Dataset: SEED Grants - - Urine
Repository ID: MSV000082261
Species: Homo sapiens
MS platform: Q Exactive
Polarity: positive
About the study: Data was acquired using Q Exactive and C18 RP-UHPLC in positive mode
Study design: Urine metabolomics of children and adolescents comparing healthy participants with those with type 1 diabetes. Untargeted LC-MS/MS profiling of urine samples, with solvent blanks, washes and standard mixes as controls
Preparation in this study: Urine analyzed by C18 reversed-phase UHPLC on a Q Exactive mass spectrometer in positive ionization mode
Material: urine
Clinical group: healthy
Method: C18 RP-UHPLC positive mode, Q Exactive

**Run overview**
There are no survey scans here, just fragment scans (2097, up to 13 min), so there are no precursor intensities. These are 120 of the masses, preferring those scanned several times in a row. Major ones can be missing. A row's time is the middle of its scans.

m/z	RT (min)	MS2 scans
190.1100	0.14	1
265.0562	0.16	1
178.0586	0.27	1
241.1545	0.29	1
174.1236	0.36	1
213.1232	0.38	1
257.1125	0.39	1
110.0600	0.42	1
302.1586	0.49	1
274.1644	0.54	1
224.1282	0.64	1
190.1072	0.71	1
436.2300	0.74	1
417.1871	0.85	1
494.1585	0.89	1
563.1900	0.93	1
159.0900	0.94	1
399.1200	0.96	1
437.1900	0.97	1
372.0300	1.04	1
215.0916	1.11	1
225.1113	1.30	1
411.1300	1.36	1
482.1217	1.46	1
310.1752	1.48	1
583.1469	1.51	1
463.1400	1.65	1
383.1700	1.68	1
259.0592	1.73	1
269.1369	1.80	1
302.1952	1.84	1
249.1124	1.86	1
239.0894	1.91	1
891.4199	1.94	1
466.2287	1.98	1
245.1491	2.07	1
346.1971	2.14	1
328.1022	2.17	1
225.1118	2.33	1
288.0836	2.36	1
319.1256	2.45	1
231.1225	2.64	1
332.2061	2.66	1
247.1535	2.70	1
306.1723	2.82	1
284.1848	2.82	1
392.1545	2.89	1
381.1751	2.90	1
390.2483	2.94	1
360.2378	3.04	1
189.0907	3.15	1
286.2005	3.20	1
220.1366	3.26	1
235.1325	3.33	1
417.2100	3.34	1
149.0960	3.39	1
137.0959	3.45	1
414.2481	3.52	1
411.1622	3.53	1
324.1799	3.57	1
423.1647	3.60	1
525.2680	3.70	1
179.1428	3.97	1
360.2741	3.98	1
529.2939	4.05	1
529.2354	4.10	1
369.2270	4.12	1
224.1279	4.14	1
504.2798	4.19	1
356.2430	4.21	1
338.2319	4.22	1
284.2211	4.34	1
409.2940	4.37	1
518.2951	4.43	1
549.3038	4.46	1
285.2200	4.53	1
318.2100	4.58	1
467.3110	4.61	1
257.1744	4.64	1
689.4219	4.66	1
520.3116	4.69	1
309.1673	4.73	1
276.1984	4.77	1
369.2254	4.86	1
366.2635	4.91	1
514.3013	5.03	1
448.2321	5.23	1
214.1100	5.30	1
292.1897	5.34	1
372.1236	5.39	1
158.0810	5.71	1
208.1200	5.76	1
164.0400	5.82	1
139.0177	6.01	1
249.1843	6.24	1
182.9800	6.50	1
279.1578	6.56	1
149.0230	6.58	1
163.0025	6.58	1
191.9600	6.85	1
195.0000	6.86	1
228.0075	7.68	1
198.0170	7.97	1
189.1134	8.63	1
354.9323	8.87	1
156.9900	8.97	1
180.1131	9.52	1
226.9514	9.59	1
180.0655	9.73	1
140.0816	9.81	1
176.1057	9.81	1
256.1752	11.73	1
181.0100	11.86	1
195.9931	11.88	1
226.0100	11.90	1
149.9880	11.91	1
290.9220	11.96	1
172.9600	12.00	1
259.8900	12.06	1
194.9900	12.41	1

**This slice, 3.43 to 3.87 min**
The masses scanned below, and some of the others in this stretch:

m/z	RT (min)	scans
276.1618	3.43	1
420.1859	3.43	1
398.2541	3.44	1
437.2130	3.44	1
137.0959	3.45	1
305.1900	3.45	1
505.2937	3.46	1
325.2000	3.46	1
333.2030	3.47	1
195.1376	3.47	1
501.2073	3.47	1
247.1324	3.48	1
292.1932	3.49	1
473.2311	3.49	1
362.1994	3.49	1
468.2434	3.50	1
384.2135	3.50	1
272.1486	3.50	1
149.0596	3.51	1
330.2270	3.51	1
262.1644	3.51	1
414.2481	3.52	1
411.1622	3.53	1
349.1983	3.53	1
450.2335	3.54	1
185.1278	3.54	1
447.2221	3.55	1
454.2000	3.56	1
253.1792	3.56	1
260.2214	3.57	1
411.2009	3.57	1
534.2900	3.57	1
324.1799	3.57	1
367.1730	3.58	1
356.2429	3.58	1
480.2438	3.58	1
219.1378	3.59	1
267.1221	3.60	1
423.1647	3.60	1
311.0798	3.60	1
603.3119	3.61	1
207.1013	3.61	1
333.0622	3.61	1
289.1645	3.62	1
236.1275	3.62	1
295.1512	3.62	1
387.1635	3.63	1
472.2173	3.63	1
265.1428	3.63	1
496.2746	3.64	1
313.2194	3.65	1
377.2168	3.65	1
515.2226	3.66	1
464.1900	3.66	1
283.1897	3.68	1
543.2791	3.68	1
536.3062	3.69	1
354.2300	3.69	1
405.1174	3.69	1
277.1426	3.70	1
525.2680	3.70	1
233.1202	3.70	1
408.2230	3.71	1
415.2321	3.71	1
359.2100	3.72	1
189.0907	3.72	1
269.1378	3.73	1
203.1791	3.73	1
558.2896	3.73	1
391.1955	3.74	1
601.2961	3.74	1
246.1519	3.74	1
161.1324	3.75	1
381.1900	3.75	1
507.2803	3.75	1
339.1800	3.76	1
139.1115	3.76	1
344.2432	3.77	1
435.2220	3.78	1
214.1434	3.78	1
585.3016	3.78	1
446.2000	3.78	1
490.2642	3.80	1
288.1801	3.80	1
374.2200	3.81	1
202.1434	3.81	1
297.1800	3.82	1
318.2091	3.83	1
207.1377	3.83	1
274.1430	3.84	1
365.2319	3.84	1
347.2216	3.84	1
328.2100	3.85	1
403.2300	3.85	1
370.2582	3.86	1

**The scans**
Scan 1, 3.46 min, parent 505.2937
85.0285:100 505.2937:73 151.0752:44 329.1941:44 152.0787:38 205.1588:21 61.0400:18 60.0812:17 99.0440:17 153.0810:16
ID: Fragments with one fitting formula: 99.0440 C5H7O2+, 85.0285 C4H5O2+, 60.0812 C3H10N+. Tentative formulas, best first: C24H45N2O7S+, score 0.16. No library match.

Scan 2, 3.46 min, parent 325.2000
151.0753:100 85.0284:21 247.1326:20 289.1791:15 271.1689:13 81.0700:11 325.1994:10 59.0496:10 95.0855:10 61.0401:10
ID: Formula only (level 4): ion C18H29O5+; adduct uncertain.
Assigned peaks: 59.0496 C3H7O+ | 81.0700 C6H9+ | 85.0284 C4H5O2+ | 95.0855 C7H11+ | 151.0753 C9H11O2+ loss of C9H18O3 | 247.1326 C15H19O3+ | 271.1689 C18H23O2+ loss of 3 H2O | 289.1791 C18H25O3+ loss of 2 H2O | 325.1994 C18H29O5+ (precursor)

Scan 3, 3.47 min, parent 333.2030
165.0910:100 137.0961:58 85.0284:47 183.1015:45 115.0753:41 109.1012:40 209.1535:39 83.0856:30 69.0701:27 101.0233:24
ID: Fragments with one fitting formula: 137.0961 C9H13O+, 115.0753 C6H11O2+, 109.1012 C8H13+, 101.0233 C4H5O3+, 85.0284 C4H5O2+, 83.0856 C6H11+, 69.0701 C5H9+. No formula scored well. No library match.

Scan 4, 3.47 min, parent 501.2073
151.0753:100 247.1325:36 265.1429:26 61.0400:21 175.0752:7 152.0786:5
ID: Tentative formulas, best first: C22H33N2O11+, score 0.48. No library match.

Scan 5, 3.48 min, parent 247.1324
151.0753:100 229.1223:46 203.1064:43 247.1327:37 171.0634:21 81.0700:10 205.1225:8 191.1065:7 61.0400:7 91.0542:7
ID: Composition C15H19O3+; not identified further. Class: Benzopyrans.
Assigned peaks: 81.0700 C6H9+ loss of C9H10O3 | 91.0542 C7H7+ loss of C8H12O3 | 151.0753 C9H11O2+ loss of C6H8O | 191.1065 C12H15O2+ loss of C3H4O | 203.1064 C13H15O2+ loss of C2H4O | 205.1225 C13H17O2+ loss of C2H2O | 229.1223 C15H17O2+ loss of H2O | 247.1327 C15H19O3+ (precursor)

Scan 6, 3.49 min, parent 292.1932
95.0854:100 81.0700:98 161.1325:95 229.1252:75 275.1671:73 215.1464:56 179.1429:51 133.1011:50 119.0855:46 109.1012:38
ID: Likely formula C14H26O3S ([M+NH4]+, ion C14H30NO3S+). A better scan would help confirm this.
Assigned peaks: 81.0700 C6H9+ | 95.0854 C7H11+ | 109.1012 C8H13+ | 119.0855 C9H11+ | 133.1011 C10H13+ | 161.1325 C12H17+ | 179.1429 C12H19O+ | 215.1464 C12H23OS+ loss of C2H7NO2 | 229.1252 C12H21O2S+ | 275.1671 C14H27O3S+ loss of NH3

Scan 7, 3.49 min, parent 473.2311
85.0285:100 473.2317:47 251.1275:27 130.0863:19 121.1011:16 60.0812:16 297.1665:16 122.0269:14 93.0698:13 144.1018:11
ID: Ion formula probably C22H37N2O7S+.
Assigned peaks: 60.0812 C3H10N+ | 85.0285 C4H5O2+ | 93.0698 C7H9+ | 121.1011 C9H13+ | 122.0269 C3H8NO2S+ | 130.0863 C6H12NO2+ | 144.1018 C7H14NO2+ | 251.1275 C14H19O4+ | 473.2317 C22H37N2O7S+ (precursor)
Chance of each structure for C22H36N2O7S [M+H]+: CCC=CCC=CC(CC(=O)OC(CC(=O)[O-])C[N+](C)(C)C)SCC(NC(C)=O)C(=O)O (in silico): 13% | not listed: 87%

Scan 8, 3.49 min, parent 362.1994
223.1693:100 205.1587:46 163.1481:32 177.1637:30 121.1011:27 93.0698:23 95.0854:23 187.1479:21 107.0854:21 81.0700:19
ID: Likely formula C17H31NO5S ([M+H]+, ion C17H32NO5S+).
Assigned peaks: 81.0700 C6H9+ | 93.0698 C7H9+ | 95.0854 C7H11+ | 107.0854 C8H11+ | 121.1011 C9H13+ | 163.1481 C12H19+ loss of C5H13NO5S | 177.1637 C13H21+ loss of C4H11NO5S | 187.1479 C14H19+ | 205.1587 C14H21O+ | 223.1693 C14H23O2+ loss of C3H9NO3S

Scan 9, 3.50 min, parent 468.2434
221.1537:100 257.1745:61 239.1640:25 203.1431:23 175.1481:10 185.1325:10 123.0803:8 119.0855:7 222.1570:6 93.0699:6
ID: Likely formula C20H34O11 ([M+NH4]+, ion C20H38NO11+). Class: Fatty Acyls.
Assigned peaks: 93.0699 C7H9+ | 119.0855 C9H11+ | 123.0803 C8H11O+ | 175.1481 C13H19+ | 185.1325 C14H17+ | 203.1431 C14H19O+ | 221.1537 C14H21O2+ | 239.1640 C14H23O3+ | 257.1745 C14H25O4+

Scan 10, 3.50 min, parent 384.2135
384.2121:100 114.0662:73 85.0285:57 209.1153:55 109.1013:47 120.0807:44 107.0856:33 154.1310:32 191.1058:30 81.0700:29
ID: Fragments with one fitting formula: 120.0807 C8H10N+, 114.0662 C4H8N3O+, 109.1013 C8H13+, 107.0856 C8H11+, 85.0285 C4H5O2+, 81.0700 C6H9+. No formula scored well. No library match.

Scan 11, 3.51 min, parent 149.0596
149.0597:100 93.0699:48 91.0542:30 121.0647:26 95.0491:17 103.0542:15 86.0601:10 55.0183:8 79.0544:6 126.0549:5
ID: Composition C9H9O2+; not identified further.
Assigned peaks: 55.0183 C3H3O+ loss of C6H6O | 79.0544 C6H7+ loss of C3H2O2 | 91.0542 C7H7+ loss of C2H2O2 | 93.0699 C7H9+ loss of C2O2 | 95.0491 C6H7O+ loss of C3H2O | 103.0542 C8H7+ loss of CH2O2 | 121.0647 C8H9O+ loss of CO | 149.0597 C9H9O2+ (precursor)

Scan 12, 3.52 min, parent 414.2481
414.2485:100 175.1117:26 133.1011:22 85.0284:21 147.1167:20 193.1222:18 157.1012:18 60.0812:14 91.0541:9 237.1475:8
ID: Likely formula C21H35NO7 ([M+H]+, ion C21H36NO7+).
Assigned peaks: 60.0812 C3H10N+ | 85.0284 C4H5O2+ | 91.0541 C7H7+ | 133.1011 C10H13+ | 147.1167 C11H15+ | 157.1012 C12H13+ | 175.1117 C12H15O+ | 193.1222 C12H17O2+ | 237.1475 C14H21O3+ loss of C7H15NO4 | 414.2485 C21H36NO7+ (precursor)

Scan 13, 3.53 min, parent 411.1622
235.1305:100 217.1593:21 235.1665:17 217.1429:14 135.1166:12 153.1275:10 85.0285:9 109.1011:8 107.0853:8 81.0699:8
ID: Likely formula C18H28O9 ([M+Na]+, ion C18H28NaO9+).
Assigned peaks: 81.0699 C6H9+ | 85.0285 C4H5O2+ | 107.0853 C8H11+ | 109.1011 C8H13+ | 135.1166 C10H15+ | 153.1275 C10H17O+ | 217.1429 C11H21O4+ loss of C7H7NaO5 | 217.1593 C15H21O+ loss of C3H7NaO8 | 235.1305 C12H20NaO3+ loss of C6H8O6 | 235.1665 C13H24NaO2+ loss of C5H4O7

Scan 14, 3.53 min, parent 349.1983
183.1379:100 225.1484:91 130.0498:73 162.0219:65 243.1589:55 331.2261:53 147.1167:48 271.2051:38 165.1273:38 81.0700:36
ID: Fragments with one fitting formula: 165.1273 C11H17O+, 147.1167 C11H15+, 130.0498 C5H8NO3+, 81.0700 C6H9+. No formula scored well. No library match.

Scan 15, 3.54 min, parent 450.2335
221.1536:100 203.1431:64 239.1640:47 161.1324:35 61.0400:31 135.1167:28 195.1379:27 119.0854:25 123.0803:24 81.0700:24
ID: Ion formula probably C20H36NO10+.
Assigned peaks: 81.0700 C6H9+ | 119.0854 C9H11+ | 123.0803 C8H11O+ | 135.1167 C10H15+ | 161.1324 C12H17+ | 195.1379 C12H19O2+ | 203.1431 C14H19O+ | 221.1536 C14H21O2+ | 239.1640 C14H23O3+

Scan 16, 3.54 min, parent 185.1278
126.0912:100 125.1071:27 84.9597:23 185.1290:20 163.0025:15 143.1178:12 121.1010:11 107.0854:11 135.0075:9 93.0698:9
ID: Likely formula C9H16N2O2 ([M+H]+, ion C9H17N2O2+).
Assigned peaks: 93.0698 C7H9+ loss of C2H8N2O2 | 107.0854 C8H11+ loss of CH6N2O2 | 125.1071 C7H13N2+ loss of C2H4O2 | 126.0912 C7H12NO+ loss of C2H5NO | 143.1178 C7H15N2O+ loss of C2H2O | 185.1290 C9H17N2O2+ (precursor)
Chance of each structure for C9H16N2O2 [M+H]+: N-[3-(2-oxopyrrolidin-1-yl)propyl]acetamide, CC(=O)NCCCN1CCCC1=O: 25% | not listed: 75%

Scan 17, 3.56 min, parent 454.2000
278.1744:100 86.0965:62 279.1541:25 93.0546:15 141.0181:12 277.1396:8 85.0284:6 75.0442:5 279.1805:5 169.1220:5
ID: Fragments with one fitting formula: 93.0546 C3H9O3+, 86.0965 C5H12N+, 85.0284 C4H5O2+, 75.0442 C3H7O2+. Tentative formulas, best first: C21H32N3O6S+, score 0.37. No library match.

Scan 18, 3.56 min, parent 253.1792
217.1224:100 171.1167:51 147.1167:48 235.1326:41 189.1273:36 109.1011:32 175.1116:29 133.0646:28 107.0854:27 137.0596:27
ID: Likely formula C15H24O3 ([M+H]+, ion C15H25O3+).
Assigned peaks: 107.0854 C8H11+ loss of C7H14O3 | 109.1011 C8H13+ loss of C7H12O3 | 133.0646 C9H9O+ | 137.0596 C8H9O2+ loss of C7H16O | 147.1167 C11H15+ loss of C4H10O3 | 171.1167 C13H15+ | 175.1116 C12H15O+ | 189.1273 C13H17O+

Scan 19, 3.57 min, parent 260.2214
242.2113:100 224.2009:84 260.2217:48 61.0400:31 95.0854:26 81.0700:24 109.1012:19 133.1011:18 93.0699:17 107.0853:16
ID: Ion formula probably C14H30NO3+.
Assigned peaks: 81.0700 C6H9+ | 93.0699 C7H9+ | 95.0854 C7H11+ | 107.0853 C8H11+ | 109.1012 C8H13+ | 133.1011 C10H13+ | 224.2009 C14H26NO+ loss of 2 H2O | 242.2113 C14H28NO2+ loss of H2O | 260.2217 C14H30NO3+ (precursor)

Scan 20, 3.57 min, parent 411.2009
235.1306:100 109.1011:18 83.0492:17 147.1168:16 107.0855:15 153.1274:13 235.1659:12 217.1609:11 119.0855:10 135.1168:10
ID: Ion formula probably C21H31O8+.

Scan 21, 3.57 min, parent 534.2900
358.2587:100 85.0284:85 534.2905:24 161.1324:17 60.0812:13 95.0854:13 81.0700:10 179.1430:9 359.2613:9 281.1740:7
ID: Likely formula C25H43NO11 ([M+H]+, ion C25H44NO11+).
Assigned peaks: 60.0812 C3H10N+ | 81.0700 C6H9+ | 85.0284 C4H5O2+ | 95.0854 C7H11+ | 161.1324 C12H17+ | 179.1430 C12H19O+ | 281.1740 C16H25O4+ | 358.2587 C19H36NO5+ loss of C6H8O6 | 534.2905 C25H44NO11+ (precursor)

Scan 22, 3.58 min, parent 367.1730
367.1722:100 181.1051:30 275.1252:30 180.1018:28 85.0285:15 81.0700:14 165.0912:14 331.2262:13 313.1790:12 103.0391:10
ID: Ion formula probably C17H28NaO7+. This ion alone may not settle the call.
Assigned peaks: 81.0700 C6H9+ | 85.0285 C4H5O2+ | 103.0391 C4H7O3+ | 165.0912 C10H13O2+ | 275.1252 C14H20NaO4+ loss of C3H8O3 | 367.1722 C17H28NaO7+ (precursor)

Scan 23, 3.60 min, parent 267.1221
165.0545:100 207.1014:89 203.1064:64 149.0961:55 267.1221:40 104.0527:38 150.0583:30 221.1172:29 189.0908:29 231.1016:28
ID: Ion formula probably C14H19O5+.
Assigned peaks: 149.0961 C10H13O+ loss of C4H6O4 | 165.0545 C9H9O3+ loss of C5H10O2 | 189.0908 C12H13O2+ loss of C2H6O3 | 203.1064 C13H15O2+ loss of CH2O2 + H2O | 207.1014 C12H15O3+ loss of C2H4O2 | 221.1172 C13H17O3+ loss of CH2O2 | 231.1016 C14H15O3+ loss of 2 H2O | 267.1221 C14H19O5+ (precursor)

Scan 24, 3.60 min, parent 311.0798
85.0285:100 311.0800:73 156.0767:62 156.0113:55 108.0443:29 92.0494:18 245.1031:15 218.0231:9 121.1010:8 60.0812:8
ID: Tentatively Sulfadimethoxine, COc1cc(NS(=O)(=O)c2ccc(N)cc2)nc(OC)n1 (C12H14N4O4S, [M+H]+).
Assigned peaks: 60.0812 C3H10N+ | 85.0285 C4H5O2+ | 92.0494 C6H6N+ | 108.0443 C6H6NO+ | 121.1010 C9H13+ loss of C3H2N4O4S | 156.0113 C6H6NO2S+ loss of C6H9N3O2 | 156.0767 C6H10N3O2+ loss of C6H5NO2S | 218.0231 C6H8N3O4S+ loss of C6H7N | 245.1031 C12H13N4O2+ loss of H2O2S | 311.0800 C12H15N4O4S+ (precursor)
Chance of each structure for C12H14N4O4S [M+H]+: Sulfadimethoxine, COc1cc(NS(=O)(=O)c2ccc(N)cc2)nc(OC)n1: 59% | sulphamoprine, COc1cc(OC)nc(NS(=O)(=O)c2ccc(N)cc2)n1: 15% | Sulfadoxine, COc1ncnc(NS(=O)(=O)c2ccc(N)cc2)c1OC: 10% | not listed: 16%

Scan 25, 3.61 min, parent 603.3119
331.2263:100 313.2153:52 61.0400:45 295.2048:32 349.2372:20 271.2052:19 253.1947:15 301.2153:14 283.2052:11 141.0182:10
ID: Tentative formulas, best first: C28H47N2O12+, score 0.27. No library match.

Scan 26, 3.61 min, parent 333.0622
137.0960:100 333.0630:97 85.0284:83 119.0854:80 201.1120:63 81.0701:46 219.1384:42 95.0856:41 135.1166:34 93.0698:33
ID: Appears at about the same time as scan 24, and together they fit one molecule, C12H14N4O4S, as [M+H]+ there and [M+Na]+ here. Tentatively Sulfadimethoxine, COc1cc(NS(=O)(=O)c2ccc(N)cc2)nc(OC)n1 (C12H14N4O4S, [M+Na]+). This ion alone may not settle the call.
Assigned peaks: 81.0701 C6H9+ | 85.0284 C4H5O2+ | 93.0698 C7H9+ | 95.0856 C7H11+ | 119.0854 C9H11+ | 137.0960 C9H13O+ loss of C3HN4NaO3S | 333.0630 C12H14N4NaO4S+ (precursor)

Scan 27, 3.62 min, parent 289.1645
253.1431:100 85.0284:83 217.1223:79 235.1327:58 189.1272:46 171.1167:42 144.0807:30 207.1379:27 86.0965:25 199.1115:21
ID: Losses from the precursor: 2 H2O to 253.1431, 3 H2O to 235.1327. Fragments with one fitting formula: 144.0807 C10H10N+, 86.0965 C5H12N+, 85.0284 C4H5O2+. No formula scored well. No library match.

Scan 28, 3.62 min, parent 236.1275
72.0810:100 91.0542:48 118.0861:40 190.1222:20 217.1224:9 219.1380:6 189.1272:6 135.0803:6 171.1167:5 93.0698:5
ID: Tentatively phenylacetylvaline, CC(C)C(NC(=O)Cc1ccccc1)C(=O)O (C13H17NO3, [M+H]+).
Assigned peaks: 72.0810 C4H10N+ loss of C9H8O3 | 91.0542 C7H7+ loss of C6H11NO3 | 93.0698 C7H9+ loss of C6H9NO3 | 118.0861 C5H12NO2+ loss of C8H6O | 135.0803 C9H11O+ loss of C4H7NO2 | 190.1222 C12H16NO+ loss of CH2O2
Chance of each structure for C13H17NO3 [M+H]+: phenylacetylvaline, CC(C)C(NC(=O)Cc1ccccc1)C(=O)O: 70% | not listed: 30%

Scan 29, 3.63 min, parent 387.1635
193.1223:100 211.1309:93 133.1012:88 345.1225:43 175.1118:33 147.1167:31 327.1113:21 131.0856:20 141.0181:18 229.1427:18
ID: Losses from the precursor: C6H8O6 to 211.1309. Fragments with one fitting formula: 147.1167 C11H15+, 133.1012 C10H13+, 131.0856 C10H11+. Tentative formulas, best first: C12H28N4O8P+, score 0.16. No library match.

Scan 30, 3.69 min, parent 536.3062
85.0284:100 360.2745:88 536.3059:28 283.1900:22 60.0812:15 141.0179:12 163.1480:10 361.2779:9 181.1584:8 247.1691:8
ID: Likely formula C25H45NO11 ([M+H]+, ion C25H46NO11+). Class: Fatty Acyls.
Assigned peaks: 60.0812 C3H10N+ | 85.0284 C4H5O2+ | 141.0179 C6H5O4+ | 163.1480 C12H19+ | 181.1584 C12H21O+ | 247.1691 C16H23O2+ | 283.1900 C16H27O4+ | 360.2745 C19H38NO5+ loss of C6H8O6 | 536.3059 C25H46NO11+ (precursor)

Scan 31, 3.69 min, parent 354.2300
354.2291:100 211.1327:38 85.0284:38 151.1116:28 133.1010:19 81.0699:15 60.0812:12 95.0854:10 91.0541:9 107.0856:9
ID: Fragments with one fitting formula: 151.1116 C10H15O+, 133.1010 C10H13+, 107.0856 C8H11+, 95.0854 C7H11+, 91.0541 C7H7+, 85.0284 C4H5O2+, 81.0699 C6H9+, 60.0812 C3H10N+. No formula scored well. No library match.

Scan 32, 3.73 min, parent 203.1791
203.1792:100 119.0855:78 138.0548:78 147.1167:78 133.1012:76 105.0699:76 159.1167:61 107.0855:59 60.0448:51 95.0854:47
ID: Losses from the precursor: C4H8 to 147.1167. Fragments with one fitting formula: 159.1167 C12H15+, 147.1167 C11H15+, 133.1012 C10H13+, 119.0855 C9H11+, 107.0855 C8H11+, 105.0699 C8H9+, 95.0854 C7H11+. No formula scored well. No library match.

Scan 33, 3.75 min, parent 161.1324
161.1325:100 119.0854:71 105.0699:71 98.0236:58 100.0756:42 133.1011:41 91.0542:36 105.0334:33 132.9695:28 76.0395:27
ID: Ion formula probably C12H17+. May be an in-source fragment.

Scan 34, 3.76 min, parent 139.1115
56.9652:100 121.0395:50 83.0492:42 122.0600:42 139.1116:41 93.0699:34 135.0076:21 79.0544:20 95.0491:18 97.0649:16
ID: Composition C9H15O+; not identified further. A better scan would help confirm this. Some main peaks are unassigned, so the spectrum may be mixed.

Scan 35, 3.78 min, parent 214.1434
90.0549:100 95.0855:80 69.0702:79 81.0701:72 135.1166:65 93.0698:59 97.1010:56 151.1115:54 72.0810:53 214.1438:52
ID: Likely formula C11H19NO3 ([M+H]+, ion C11H20NO3+).
Assigned peaks: 69.0702 C5H9+ loss of C6H11NO3 | 72.0810 C4H10N+ loss of C7H10O3 | 81.0701 C6H9+ loss of C5H11NO3 | 90.0549 C3H8NO2+ loss of C8H12O | 93.0698 C7H9+ loss of C4H11NO3 | 95.0855 C7H11+ loss of C4H9NO3 | 97.1010 C7H13+ loss of C4H7NO3 | 135.1166 C10H15+ loss of CH5NO3 | 151.1115 C10H15O+ loss of CH5NO2 | 214.1438 C11H20NO3+ (precursor)

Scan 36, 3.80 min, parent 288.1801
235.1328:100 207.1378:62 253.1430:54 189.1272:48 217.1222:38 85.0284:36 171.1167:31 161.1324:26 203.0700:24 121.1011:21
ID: Likely formula C14H22O5 ([M+NH4]+, ion C14H26NO5+).
Assigned peaks: 85.0284 C4H5O2+ | 121.1011 C9H13+ loss of C5H13NO5 | 161.1324 C12H17+ | 171.1167 C13H15+ | 189.1272 C13H17O+ | 207.1378 C13H19O2+ | 217.1222 C14H17O2+ | 235.1328 C14H19O3+ loss of 2 H2O + NH3 | 253.1430 C14H21O4+ loss of H2O + NH3

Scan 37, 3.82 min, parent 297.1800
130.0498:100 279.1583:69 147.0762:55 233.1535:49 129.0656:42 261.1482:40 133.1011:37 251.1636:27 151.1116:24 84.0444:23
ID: Likely formula C15H24N2O4 ([M+H]+, ion C15H25N2O4+).
Assigned peaks: 84.0444 C4H6NO+ | 129.0656 C5H9N2O2+ loss of C10H16O2 | 130.0498 C5H8NO3+ loss of C10H17NO | 133.1011 C10H13+ loss of C5H12N2O4 | 147.0762 C5H11N2O3+ loss of C10H14O | 151.1116 C10H15O+ loss of C5H10N2O3

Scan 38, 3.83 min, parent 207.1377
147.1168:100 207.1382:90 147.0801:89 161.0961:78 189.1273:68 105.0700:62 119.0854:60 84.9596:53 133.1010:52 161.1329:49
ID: Composition C13H19O2+; not identified further.
Assigned peaks: 105.0700 C8H9+ loss of C5H10O2 | 119.0854 C9H11+ loss of C4H8O2 | 133.1010 C10H13+ loss of C3H6O2 | 147.0801 C10H11O+ loss of C3H8O | 147.1168 C11H15+ loss of C2H4O2 | 161.0961 C11H13O+ loss of C2H6O | 161.1329 C12H17+ loss of CH2O2 | 189.1273 C13H17O+ loss of H2O | 207.1382 C13H19O2+ (precursor)

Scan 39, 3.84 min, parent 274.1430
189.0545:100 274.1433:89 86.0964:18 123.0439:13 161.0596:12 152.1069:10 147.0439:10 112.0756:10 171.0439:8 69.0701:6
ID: Tentatively O=C(C=CC=Cc1ccc(O)c(O)c1)N1CCCCC1 (C16H19NO3, [M+H]+).
Assigned peaks: 69.0701 C5H9+ | 86.0964 C5H12N+ loss of C11H8O3 | 112.0756 C6H10NO+ loss of C10H10O2 | 123.0439 C7H7O2+ loss of C9H13NO | 147.0439 C9H7O2+ loss of C7H13NO | 152.1069 C9H14NO+ loss of C7H6O2 | 161.0596 C10H9O2+ loss of C6H11NO | 171.0439 C11H7O2+ loss of C5H13NO | 189.0545 C11H9O3+ loss of C5H11N | 274.1433 C16H20NO3+ (precursor)
Chance of each structure for C16H19NO3 [M+H]+: O=C(C=CC=Cc1ccc(O)c(O)c1)N1CCCCC1: 66% | not listed: 34%

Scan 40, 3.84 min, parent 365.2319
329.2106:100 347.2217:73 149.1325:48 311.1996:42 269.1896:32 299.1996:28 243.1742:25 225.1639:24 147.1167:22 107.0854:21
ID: Composition C21H33O5+; not identified further. Class: Steroids and steroid derivatives.
Assigned peaks: 107.0854 C8H11+ | 147.1167 C11H15+ | 149.1325 C11H17+ | 243.1742 C17H23O+ loss of C4H10O4 | 269.1896 C19H25O+ | 299.1996 C20H27O2+ | 311.1996 C21H27O2+ loss of 3 H2O | 329.2106 C21H29O3+ loss of 2 H2O | 347.2217 C21H31O4+ loss of H2O

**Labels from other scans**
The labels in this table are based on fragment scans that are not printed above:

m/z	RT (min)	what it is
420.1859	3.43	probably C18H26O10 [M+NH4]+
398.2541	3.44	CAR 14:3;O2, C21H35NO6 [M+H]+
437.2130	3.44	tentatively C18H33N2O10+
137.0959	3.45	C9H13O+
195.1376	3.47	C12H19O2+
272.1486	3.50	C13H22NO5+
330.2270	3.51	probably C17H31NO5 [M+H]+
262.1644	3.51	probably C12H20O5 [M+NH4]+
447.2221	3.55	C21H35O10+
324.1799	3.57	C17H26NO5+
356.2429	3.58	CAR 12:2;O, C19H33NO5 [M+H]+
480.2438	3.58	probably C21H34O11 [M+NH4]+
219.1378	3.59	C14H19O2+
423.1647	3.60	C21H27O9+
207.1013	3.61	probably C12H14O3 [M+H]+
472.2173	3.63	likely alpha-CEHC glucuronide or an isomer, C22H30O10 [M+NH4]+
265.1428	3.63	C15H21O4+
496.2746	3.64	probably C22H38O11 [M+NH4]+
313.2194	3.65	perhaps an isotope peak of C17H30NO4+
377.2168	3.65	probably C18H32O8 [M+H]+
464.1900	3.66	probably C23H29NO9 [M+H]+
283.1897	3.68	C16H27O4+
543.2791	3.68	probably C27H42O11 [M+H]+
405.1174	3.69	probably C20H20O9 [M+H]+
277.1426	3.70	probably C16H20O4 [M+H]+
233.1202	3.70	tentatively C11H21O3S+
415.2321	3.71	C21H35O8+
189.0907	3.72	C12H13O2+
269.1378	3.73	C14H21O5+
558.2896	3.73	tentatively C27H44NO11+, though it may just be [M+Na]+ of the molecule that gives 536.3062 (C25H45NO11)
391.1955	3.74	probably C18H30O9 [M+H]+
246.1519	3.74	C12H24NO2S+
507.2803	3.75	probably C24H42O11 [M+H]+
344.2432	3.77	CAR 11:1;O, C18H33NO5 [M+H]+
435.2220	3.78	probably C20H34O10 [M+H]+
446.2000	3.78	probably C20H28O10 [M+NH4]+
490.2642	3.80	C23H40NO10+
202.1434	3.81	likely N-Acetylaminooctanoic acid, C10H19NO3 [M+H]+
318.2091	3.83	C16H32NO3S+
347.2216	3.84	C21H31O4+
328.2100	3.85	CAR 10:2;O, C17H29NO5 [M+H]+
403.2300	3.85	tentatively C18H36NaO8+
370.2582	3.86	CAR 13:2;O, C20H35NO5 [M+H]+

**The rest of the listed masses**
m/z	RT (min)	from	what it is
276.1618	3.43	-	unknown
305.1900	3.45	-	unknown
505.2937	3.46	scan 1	unknown
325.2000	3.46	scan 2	C18H29O5+
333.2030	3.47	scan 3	unknown
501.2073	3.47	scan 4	unknown
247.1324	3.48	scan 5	C15H19O3+
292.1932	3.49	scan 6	probably C14H26O3S [M+NH4]+
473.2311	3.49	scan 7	tentatively C22H37N2O7S+
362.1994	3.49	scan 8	probably C17H31NO5S [M+H]+
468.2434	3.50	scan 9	probably C20H34O11 [M+NH4]+
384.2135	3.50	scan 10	unknown
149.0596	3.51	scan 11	C9H9O2+
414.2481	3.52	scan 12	probably C21H35NO7 [M+H]+
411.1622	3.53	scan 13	probably C18H28O9 [M+Na]+
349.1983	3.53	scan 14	unknown
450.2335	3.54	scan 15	tentatively C20H36NO10+
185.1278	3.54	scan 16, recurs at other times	probably C9H16N2O2 [M+H]+ (perhaps background, or a peak's tail)
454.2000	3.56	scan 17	unknown
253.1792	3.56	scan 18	probably C15H24O3 [M+H]+
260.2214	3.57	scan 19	tentatively C14H30NO3+
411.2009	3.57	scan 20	tentatively C21H31O8+
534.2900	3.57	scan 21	probably C25H43NO11 [M+H]+
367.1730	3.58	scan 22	tentatively C17H28NaO7+
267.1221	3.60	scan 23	tentatively C14H19O5+
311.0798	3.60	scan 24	tentatively Sulfadimethoxine, C12H14N4O4S [M+H]+, often an added standard
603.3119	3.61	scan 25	unknown
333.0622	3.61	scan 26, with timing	probably [M+Na]+ of the molecule that gives 311.0798 (tentatively Sulfadimethoxine), often an added standard
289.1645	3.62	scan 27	unknown
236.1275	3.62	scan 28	tentatively phenylacetylvaline, C13H17NO3 [M+H]+
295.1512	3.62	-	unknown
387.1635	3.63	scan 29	unknown
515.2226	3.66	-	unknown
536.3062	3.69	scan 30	probably C25H45NO11 [M+H]+
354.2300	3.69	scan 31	unknown
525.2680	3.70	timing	probably [M+H-H2O]+ of the molecule that gives 543.2791 (C27H42O11)
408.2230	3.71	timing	probably [M+NH4]+ of the molecule that gives 391.1955 (C18H30O9)
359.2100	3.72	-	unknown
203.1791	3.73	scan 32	unknown
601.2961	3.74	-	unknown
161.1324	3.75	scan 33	tentatively C12H17+
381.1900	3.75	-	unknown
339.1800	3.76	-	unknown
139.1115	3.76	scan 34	probably C9H15O+ (the spectrum may be mixed)
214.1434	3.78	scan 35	probably C11H19NO3 [M+H]+
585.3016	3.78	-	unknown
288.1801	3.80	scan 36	probably C14H22O5 [M+NH4]+
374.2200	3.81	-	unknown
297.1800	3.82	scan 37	probably C15H24N2O4 [M+H]+
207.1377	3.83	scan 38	C13H19O2+
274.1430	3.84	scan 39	tentatively O=C(C=CC=Cc1ccc(O)c(O)c1)N1CCCCC1, C16H19NO3 [M+H]+
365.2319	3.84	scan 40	C21H33O5+

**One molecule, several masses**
- At 3.60 min, 2 masses probably come from one molecule, tentatively Sulfadimethoxine (C12H14N4O4S), often an added standard: 311.0798 [M+H]+ and 333.0622 [M+Na]+.
- At 3.68 min, 2 masses probably come from one molecule, C27H42O11: 543.2791 [M+H]+ and 525.2680 [M+H-H2O]+.
- At 3.74 min, 2 masses probably come from one molecule, C18H30O9: 391.1955 [M+H]+ and 408.2230 [M+NH4]+.